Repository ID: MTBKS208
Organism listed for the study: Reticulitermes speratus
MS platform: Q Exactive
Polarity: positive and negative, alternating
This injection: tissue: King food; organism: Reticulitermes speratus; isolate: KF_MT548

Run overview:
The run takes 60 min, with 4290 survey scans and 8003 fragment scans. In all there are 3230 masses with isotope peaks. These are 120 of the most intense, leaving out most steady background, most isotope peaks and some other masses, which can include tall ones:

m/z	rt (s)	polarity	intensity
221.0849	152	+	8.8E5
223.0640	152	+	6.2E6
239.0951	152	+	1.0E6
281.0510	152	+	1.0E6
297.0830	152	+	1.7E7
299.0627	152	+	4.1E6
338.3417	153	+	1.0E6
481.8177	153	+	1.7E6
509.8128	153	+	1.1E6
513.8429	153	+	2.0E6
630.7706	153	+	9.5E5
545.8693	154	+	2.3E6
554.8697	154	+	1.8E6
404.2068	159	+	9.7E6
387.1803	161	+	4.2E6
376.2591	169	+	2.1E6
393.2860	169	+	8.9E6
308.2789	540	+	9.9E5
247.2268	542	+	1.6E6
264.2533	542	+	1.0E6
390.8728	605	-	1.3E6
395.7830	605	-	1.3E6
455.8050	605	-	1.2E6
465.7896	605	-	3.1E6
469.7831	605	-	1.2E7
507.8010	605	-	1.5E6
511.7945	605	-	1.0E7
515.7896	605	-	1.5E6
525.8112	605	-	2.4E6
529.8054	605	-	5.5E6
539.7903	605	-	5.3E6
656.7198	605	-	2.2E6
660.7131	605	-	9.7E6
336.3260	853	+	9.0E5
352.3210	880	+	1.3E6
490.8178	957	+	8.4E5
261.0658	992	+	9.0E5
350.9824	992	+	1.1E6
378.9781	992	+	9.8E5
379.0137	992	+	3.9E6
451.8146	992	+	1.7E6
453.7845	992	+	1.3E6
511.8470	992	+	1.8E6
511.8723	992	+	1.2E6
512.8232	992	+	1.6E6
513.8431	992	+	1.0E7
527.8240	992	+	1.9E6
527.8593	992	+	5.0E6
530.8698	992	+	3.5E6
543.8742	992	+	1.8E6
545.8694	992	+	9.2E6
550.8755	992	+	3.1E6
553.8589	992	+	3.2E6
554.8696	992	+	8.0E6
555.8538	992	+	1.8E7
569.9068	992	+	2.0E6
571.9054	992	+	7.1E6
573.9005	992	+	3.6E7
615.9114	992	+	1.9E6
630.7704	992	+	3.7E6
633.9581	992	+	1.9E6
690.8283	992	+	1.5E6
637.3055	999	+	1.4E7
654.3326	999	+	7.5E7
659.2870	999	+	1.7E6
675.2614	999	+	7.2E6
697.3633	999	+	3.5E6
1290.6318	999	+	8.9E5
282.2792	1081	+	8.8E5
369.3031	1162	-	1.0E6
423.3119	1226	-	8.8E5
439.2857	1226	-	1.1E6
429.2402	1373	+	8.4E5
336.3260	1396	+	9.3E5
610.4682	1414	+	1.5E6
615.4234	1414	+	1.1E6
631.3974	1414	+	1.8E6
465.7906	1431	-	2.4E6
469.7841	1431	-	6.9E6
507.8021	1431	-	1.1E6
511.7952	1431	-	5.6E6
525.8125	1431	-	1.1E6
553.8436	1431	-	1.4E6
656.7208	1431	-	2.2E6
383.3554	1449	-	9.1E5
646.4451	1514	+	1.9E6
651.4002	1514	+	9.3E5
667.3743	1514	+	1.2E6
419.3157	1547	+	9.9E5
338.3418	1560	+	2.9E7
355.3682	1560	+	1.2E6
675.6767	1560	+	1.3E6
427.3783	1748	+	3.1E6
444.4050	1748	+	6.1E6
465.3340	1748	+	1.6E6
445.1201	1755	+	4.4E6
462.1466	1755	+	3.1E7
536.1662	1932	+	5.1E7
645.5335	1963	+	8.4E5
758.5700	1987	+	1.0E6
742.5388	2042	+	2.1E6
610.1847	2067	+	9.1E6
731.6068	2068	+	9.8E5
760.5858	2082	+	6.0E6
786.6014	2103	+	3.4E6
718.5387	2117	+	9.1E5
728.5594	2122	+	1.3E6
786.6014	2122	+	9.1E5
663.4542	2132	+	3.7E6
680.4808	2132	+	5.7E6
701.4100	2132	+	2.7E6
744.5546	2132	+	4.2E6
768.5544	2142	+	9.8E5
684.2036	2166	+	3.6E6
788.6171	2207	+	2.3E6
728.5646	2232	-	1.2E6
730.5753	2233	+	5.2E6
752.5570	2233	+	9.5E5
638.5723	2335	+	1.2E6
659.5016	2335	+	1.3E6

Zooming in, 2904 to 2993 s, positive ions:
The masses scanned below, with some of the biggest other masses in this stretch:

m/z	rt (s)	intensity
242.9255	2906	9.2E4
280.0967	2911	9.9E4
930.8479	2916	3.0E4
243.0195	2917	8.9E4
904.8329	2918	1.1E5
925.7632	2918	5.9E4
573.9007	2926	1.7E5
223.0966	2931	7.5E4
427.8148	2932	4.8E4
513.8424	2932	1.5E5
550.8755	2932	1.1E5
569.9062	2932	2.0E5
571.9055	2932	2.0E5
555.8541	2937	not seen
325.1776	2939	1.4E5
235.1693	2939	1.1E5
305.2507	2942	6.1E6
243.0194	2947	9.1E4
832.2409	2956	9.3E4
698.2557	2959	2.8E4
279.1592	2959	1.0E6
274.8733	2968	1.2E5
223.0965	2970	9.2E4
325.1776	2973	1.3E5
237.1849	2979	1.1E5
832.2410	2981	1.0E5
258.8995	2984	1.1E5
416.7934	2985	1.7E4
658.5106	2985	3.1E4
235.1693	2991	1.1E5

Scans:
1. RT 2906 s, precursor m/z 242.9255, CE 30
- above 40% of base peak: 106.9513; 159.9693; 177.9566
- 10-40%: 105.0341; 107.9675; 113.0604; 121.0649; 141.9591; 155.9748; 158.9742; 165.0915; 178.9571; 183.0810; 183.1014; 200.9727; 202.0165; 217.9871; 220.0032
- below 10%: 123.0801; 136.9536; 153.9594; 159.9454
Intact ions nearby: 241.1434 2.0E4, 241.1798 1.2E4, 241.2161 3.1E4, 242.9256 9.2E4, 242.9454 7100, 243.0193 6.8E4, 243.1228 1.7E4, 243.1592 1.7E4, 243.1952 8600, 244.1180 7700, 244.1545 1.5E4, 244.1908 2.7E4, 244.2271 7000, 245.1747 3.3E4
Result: Reads as inorganic or metal-containing ion. The spectrum may be mixed.

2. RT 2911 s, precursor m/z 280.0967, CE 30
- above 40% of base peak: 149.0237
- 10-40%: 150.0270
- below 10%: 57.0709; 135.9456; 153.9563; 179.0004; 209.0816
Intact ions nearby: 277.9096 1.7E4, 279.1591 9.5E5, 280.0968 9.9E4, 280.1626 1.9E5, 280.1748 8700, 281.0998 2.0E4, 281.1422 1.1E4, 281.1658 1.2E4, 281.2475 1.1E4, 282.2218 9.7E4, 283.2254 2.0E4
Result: Tentative formulas, best first: C17H14NO3+ 0.80. If right, neutral C17H13NO3, [M+H]+. The spectrum may be mixed.

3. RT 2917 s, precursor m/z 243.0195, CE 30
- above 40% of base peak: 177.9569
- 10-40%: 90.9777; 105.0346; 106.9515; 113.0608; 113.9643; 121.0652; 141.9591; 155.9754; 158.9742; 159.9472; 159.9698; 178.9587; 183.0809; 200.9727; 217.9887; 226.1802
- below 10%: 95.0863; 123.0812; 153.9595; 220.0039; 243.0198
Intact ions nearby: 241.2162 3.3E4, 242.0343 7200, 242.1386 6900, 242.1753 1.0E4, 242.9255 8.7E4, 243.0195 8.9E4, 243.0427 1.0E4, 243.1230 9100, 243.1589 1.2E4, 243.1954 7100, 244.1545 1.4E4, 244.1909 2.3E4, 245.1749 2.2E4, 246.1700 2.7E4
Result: Reads as inorganic or metal-containing ion. The spectrum may be mixed.

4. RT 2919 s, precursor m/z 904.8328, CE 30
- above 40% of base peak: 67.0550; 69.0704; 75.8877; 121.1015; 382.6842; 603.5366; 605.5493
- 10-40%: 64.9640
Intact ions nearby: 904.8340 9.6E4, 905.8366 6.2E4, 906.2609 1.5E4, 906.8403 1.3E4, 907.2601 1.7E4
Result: Level 3: TG 54:2 | C57H106O6 | [M+NH4]+. Sum composition; the individual chains are not resolved.
Annotated peaks: 603.5366 = C39H71O4+ | 121.1015 = C9H13+ | 69.0704 = C5H9+ | 67.0550 = C5H7+

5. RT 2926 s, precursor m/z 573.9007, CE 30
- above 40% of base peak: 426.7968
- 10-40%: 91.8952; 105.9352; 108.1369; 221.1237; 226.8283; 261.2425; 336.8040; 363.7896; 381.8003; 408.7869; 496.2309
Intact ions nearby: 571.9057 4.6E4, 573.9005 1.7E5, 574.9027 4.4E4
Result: Reads as inorganic or metal-containing ion.

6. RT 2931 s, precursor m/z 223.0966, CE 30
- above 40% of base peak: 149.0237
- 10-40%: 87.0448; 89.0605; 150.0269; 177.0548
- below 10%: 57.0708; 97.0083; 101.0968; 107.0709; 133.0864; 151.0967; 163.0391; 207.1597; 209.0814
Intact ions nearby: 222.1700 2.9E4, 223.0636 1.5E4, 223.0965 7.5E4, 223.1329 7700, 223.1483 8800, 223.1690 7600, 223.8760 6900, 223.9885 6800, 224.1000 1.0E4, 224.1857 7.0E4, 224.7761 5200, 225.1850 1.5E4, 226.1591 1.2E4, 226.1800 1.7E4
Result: [M+H]+ of C12H14O4, probably Diethyl phthalate, CCOC(=O)c1ccccc1C(=O)OCC. Class: Benzene and substituted derivatives.
Candidates for C12H14O4 [M+H]+, with the chance of each: Diethyl phthalate, CCOC(=O)c1ccccc1C(=O)OCC, p=0.85 | none of these, p=0.15
Annotated peaks: 209.0814 = C11H13O4+ (CH2 lost) | 177.0548 = C10H9O3+ (C2H6O lost) | 163.0391 = C9H7O3+ (C3H8O lost) | 149.0237 = C8H5O3+ (C4H10O lost) | 107.0709 = C4H11O3+ (C8H4O lost) | 89.0605 = C4H9O2+ (C8H6O2 lost) | 87.0448 = C4H7O2+ (C8H8O2 lost) | 57.0708 = C4H9+ (C8H6O4 lost)

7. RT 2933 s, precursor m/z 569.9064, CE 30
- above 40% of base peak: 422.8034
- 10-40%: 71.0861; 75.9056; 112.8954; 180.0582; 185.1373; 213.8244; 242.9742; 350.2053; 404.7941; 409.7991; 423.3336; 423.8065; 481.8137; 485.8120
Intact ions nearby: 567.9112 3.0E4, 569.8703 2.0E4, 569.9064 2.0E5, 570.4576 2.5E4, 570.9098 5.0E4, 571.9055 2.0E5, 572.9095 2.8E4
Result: Reads as inorganic or metal-containing ion.

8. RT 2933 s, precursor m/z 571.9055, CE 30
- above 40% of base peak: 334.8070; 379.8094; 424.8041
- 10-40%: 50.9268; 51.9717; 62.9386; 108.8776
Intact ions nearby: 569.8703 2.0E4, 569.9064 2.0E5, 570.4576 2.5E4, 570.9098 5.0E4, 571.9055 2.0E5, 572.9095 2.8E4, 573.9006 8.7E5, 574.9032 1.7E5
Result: Reads as inorganic or metal-containing ion.

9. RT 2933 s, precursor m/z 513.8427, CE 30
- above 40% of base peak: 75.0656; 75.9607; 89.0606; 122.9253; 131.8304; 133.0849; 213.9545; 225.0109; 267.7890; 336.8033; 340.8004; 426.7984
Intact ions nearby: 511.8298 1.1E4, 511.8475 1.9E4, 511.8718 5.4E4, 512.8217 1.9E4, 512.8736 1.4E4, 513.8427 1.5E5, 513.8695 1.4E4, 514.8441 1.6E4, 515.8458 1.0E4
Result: Reads as inorganic or metal-containing ion.

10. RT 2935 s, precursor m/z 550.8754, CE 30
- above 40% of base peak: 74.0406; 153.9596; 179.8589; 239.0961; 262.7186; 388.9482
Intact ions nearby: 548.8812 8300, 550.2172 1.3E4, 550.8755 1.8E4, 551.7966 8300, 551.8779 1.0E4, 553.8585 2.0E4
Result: Reads as inorganic or metal-containing ion.

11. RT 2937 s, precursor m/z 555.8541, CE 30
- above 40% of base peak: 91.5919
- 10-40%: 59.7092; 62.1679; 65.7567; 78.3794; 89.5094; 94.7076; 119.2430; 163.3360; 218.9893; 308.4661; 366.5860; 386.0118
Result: Reads as inorganic or metal-containing ion. A better scan would help confirm this.

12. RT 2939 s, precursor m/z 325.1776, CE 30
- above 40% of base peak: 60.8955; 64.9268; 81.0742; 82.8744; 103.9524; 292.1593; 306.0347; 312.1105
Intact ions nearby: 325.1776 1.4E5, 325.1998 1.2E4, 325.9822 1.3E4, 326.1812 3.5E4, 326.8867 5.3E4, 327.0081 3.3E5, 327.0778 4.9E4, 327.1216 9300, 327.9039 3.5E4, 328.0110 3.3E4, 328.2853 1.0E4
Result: Ion formula C16H30KO4+; adduct and structure open. This ion alone may not settle the call. Some main peaks are unassigned, so the spectrum may be mixed.

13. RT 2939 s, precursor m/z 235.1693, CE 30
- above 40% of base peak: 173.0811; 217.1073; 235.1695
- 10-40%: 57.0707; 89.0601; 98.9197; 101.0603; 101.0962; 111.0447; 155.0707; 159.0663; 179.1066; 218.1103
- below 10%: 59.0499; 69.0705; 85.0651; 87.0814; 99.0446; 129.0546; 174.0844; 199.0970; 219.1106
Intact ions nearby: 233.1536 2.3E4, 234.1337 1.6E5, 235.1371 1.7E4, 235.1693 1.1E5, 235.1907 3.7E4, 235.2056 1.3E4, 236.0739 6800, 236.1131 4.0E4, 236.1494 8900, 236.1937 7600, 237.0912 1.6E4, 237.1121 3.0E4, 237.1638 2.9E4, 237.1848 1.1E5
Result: Ion formula C15H23O2+; adduct and structure open. This ion alone may not settle the call. Some main peaks are unassigned, so the spectrum may be mixed.

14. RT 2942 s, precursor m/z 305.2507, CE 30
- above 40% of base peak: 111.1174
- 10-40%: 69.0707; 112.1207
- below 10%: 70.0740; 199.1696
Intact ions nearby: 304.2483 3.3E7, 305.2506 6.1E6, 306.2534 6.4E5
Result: Best ion formula, uncertain: C16H34NO4+. The selected precursor is its M+1 isotope peak.

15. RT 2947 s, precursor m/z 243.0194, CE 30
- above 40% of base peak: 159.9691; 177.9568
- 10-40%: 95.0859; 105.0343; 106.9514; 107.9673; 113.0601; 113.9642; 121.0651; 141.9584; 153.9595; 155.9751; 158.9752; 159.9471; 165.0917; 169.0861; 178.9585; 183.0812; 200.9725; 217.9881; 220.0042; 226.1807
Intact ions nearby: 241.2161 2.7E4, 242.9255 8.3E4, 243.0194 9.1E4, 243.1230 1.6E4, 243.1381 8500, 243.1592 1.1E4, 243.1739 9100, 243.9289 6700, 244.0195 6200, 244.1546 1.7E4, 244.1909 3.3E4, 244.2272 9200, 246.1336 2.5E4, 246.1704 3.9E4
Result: Reads as inorganic or metal-containing ion. The spectrum may be mixed.

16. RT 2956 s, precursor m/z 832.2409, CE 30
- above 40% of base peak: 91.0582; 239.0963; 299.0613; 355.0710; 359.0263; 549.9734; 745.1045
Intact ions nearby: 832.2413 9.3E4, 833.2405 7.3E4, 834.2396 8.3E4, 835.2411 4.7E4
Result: Reads as siloxane background ion.

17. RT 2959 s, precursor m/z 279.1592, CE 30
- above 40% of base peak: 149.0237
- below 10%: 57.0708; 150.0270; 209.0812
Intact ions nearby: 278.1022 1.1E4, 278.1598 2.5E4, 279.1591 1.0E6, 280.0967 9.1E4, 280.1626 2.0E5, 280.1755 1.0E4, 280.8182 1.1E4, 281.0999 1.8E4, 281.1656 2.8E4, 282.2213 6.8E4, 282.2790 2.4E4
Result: [M+H]+ of C16H22O4; a weak lead is Dibutyl phthalate, CCCCOC(=O)c1ccccc1C(=O)OCCCC or something close to it. Class: Benzene and substituted derivatives.
Annotated peaks: 209.0812 = C11H13O4+ (C5H10 lost) | 149.0237 = C8H5O3+ (C8H18O lost) | 57.0708 = C4H9+

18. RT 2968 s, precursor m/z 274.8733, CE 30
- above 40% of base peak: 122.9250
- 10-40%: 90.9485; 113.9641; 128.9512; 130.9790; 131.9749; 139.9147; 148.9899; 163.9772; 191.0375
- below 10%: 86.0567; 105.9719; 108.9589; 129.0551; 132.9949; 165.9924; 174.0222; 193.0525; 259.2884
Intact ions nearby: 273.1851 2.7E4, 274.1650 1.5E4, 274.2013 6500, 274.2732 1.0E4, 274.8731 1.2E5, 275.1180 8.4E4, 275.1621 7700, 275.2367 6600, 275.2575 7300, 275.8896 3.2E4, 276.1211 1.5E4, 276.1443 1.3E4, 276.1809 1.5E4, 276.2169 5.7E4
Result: Reads as inorganic or metal-containing ion. The spectrum may be mixed.

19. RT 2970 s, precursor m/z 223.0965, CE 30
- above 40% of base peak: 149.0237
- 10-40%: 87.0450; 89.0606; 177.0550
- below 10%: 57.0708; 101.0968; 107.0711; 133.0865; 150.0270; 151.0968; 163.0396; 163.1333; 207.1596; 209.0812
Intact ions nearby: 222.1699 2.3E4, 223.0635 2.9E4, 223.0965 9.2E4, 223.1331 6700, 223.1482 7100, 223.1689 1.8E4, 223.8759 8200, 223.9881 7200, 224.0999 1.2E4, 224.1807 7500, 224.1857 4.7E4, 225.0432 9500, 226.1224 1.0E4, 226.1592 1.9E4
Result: [M+H]+ of C12H14O4, probably Diethyl phthalate, CCOC(=O)c1ccccc1C(=O)OCC. Class: Benzene and substituted derivatives.
Candidates for C12H14O4 [M+H]+, with the chance of each: Diethyl phthalate, CCOC(=O)c1ccccc1C(=O)OCC, p=0.85 | none of these, p=0.15
Annotated peaks: 209.0812 = C11H13O4+ (CH2 lost) | 177.0550 = C10H9O3+ (C2H6O lost) | 163.0396 = C9H7O3+ (C3H8O lost) | 149.0237 = C8H5O3+ (C4H10O lost) | 107.0711 = C4H11O3+ (C8H4O lost) | 89.0606 = C4H9O2+ (C8H6O2 lost) | 87.0450 = C4H7O2+ (C8H8O2 lost) | 57.0708 = C4H9+ (C8H6O4 lost)

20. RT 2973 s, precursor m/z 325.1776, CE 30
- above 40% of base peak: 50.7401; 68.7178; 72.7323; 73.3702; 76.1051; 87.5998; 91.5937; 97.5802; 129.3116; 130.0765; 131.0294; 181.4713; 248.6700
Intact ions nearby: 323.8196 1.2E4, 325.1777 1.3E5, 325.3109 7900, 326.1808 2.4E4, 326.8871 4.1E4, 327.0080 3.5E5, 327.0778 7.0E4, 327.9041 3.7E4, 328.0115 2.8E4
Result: Ion formula C16H30KO4+; adduct and structure open. This ion alone may not settle the call. Some main peaks are unassigned, so the spectrum may be mixed.

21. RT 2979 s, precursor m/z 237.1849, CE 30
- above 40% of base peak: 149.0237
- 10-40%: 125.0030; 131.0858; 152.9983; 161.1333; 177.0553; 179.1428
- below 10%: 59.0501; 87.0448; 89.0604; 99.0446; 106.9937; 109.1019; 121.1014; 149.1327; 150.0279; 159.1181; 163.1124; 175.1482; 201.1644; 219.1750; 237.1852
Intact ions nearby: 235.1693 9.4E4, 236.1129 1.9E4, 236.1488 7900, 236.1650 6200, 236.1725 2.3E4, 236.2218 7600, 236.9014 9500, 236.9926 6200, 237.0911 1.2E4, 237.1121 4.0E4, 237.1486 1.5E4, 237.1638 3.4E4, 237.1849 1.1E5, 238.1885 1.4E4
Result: Ion C15H25O2+, likely [M+H]+ of C15H24O2; structure open. Some main peaks are unassigned, so the spectrum may be mixed. The spectrum may be mixed.

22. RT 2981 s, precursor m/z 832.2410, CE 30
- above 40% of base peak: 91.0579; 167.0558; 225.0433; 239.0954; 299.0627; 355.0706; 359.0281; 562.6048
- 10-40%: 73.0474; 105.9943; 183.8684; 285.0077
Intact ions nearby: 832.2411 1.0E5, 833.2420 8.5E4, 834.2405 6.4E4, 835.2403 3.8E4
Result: Reads as siloxane background ion.

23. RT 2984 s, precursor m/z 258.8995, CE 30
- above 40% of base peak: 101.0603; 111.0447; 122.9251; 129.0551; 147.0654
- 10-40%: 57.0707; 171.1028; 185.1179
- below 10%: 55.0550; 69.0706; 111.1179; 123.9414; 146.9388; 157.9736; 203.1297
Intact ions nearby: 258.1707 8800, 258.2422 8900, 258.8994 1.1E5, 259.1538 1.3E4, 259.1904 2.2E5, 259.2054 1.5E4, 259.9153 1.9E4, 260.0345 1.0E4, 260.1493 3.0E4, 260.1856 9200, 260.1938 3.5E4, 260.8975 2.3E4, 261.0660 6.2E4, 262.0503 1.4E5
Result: Unassigned. The spectrum may be mixed.

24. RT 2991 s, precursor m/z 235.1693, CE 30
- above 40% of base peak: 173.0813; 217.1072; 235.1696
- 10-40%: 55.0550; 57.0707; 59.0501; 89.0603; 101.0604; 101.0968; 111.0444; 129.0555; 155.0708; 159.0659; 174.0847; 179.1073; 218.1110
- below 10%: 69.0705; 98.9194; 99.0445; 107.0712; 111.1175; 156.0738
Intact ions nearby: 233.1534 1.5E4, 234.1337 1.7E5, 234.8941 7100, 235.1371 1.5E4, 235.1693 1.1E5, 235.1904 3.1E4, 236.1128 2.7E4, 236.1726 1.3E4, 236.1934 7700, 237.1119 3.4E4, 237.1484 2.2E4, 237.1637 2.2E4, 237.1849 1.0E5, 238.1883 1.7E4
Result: Best ion formula, uncertain: C15H23O2+. This spectrum alone may not be enough to confirm it. Some main peaks are unassigned, so the spectrum may be mixed.

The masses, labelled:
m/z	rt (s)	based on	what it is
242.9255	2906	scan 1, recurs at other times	probably an inorganic or metal-containing ion (perhaps background, or a peak's tail)
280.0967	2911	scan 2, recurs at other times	unknown (perhaps background, or a peak's tail)
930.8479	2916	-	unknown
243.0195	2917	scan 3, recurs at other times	probably an inorganic or metal-containing ion (perhaps background, or a peak's tail)
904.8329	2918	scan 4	TG 54:2, C57H106O6 [M+NH4]+
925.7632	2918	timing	probably [M+K]+ of the molecule that gives 904.8329 (TG 54:2)
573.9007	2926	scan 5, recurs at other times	probably an inorganic or metal-containing ion (perhaps background, or a peak's tail)
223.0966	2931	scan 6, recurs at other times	likely Diethyl phthalate, C12H14O4 [M+H]+, usually a lab contaminant (perhaps background, or a peak's tail)
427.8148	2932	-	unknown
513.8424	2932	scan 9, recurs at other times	probably an inorganic or metal-containing ion (perhaps background, or a peak's tail)
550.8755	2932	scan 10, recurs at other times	probably an inorganic or metal-containing ion (perhaps background, or a peak's tail)
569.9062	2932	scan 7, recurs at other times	probably an inorganic or metal-containing ion (perhaps background, or a peak's tail)
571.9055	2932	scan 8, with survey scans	probably an isotope peak of 569.9062
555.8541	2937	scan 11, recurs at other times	probably an inorganic or metal-containing ion (not in the survey scan, so doubtful) (perhaps background, or a peak's tail)
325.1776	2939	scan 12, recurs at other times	probably C16H30KO4+ (the spectrum may be mixed) (perhaps background, or a peak's tail)
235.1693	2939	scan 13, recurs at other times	probably C15H23O2+ (the spectrum may be mixed) (perhaps background, or a peak's tail)
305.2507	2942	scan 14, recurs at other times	perhaps an isotope peak of C16H34NO4+ (perhaps background, or a peak's tail)
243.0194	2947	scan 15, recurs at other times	probably an inorganic or metal-containing ion (perhaps background, or a peak's tail)
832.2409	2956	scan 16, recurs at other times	probably a siloxane background ion (perhaps background, or a peak's tail)
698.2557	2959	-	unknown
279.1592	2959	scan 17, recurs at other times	tentatively Dibutyl phthalate or an isomer, C16H22O4 [M+H]+, usually a lab contaminant (perhaps background, or a peak's tail)
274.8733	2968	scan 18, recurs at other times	probably an inorganic or metal-containing ion (perhaps background, or a peak's tail)
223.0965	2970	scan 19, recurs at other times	likely Diethyl phthalate, C12H14O4 [M+H]+, usually a lab contaminant (perhaps background, or a peak's tail)
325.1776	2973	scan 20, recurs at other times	probably C16H30KO4+ (the spectrum may be mixed) (perhaps background, or a peak's tail)
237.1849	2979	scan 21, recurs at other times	probably C15H24O2 [M+H]+ (the spectrum may be mixed) (perhaps background, or a peak's tail)
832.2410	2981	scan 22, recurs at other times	probably a siloxane background ion (perhaps background, or a peak's tail)
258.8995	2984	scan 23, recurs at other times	unknown (perhaps background, or a peak's tail)
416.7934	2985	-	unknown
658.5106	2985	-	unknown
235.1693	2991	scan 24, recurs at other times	tentatively C15H23O2+ (the spectrum may be mixed) (perhaps background, or a peak's tail)

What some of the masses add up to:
- At 2918 s, 2 masses probably come from one molecule, TG 54:2 (C57H106O6): 904.8329 [M+NH4]+ and 925.7632 [M+K]+.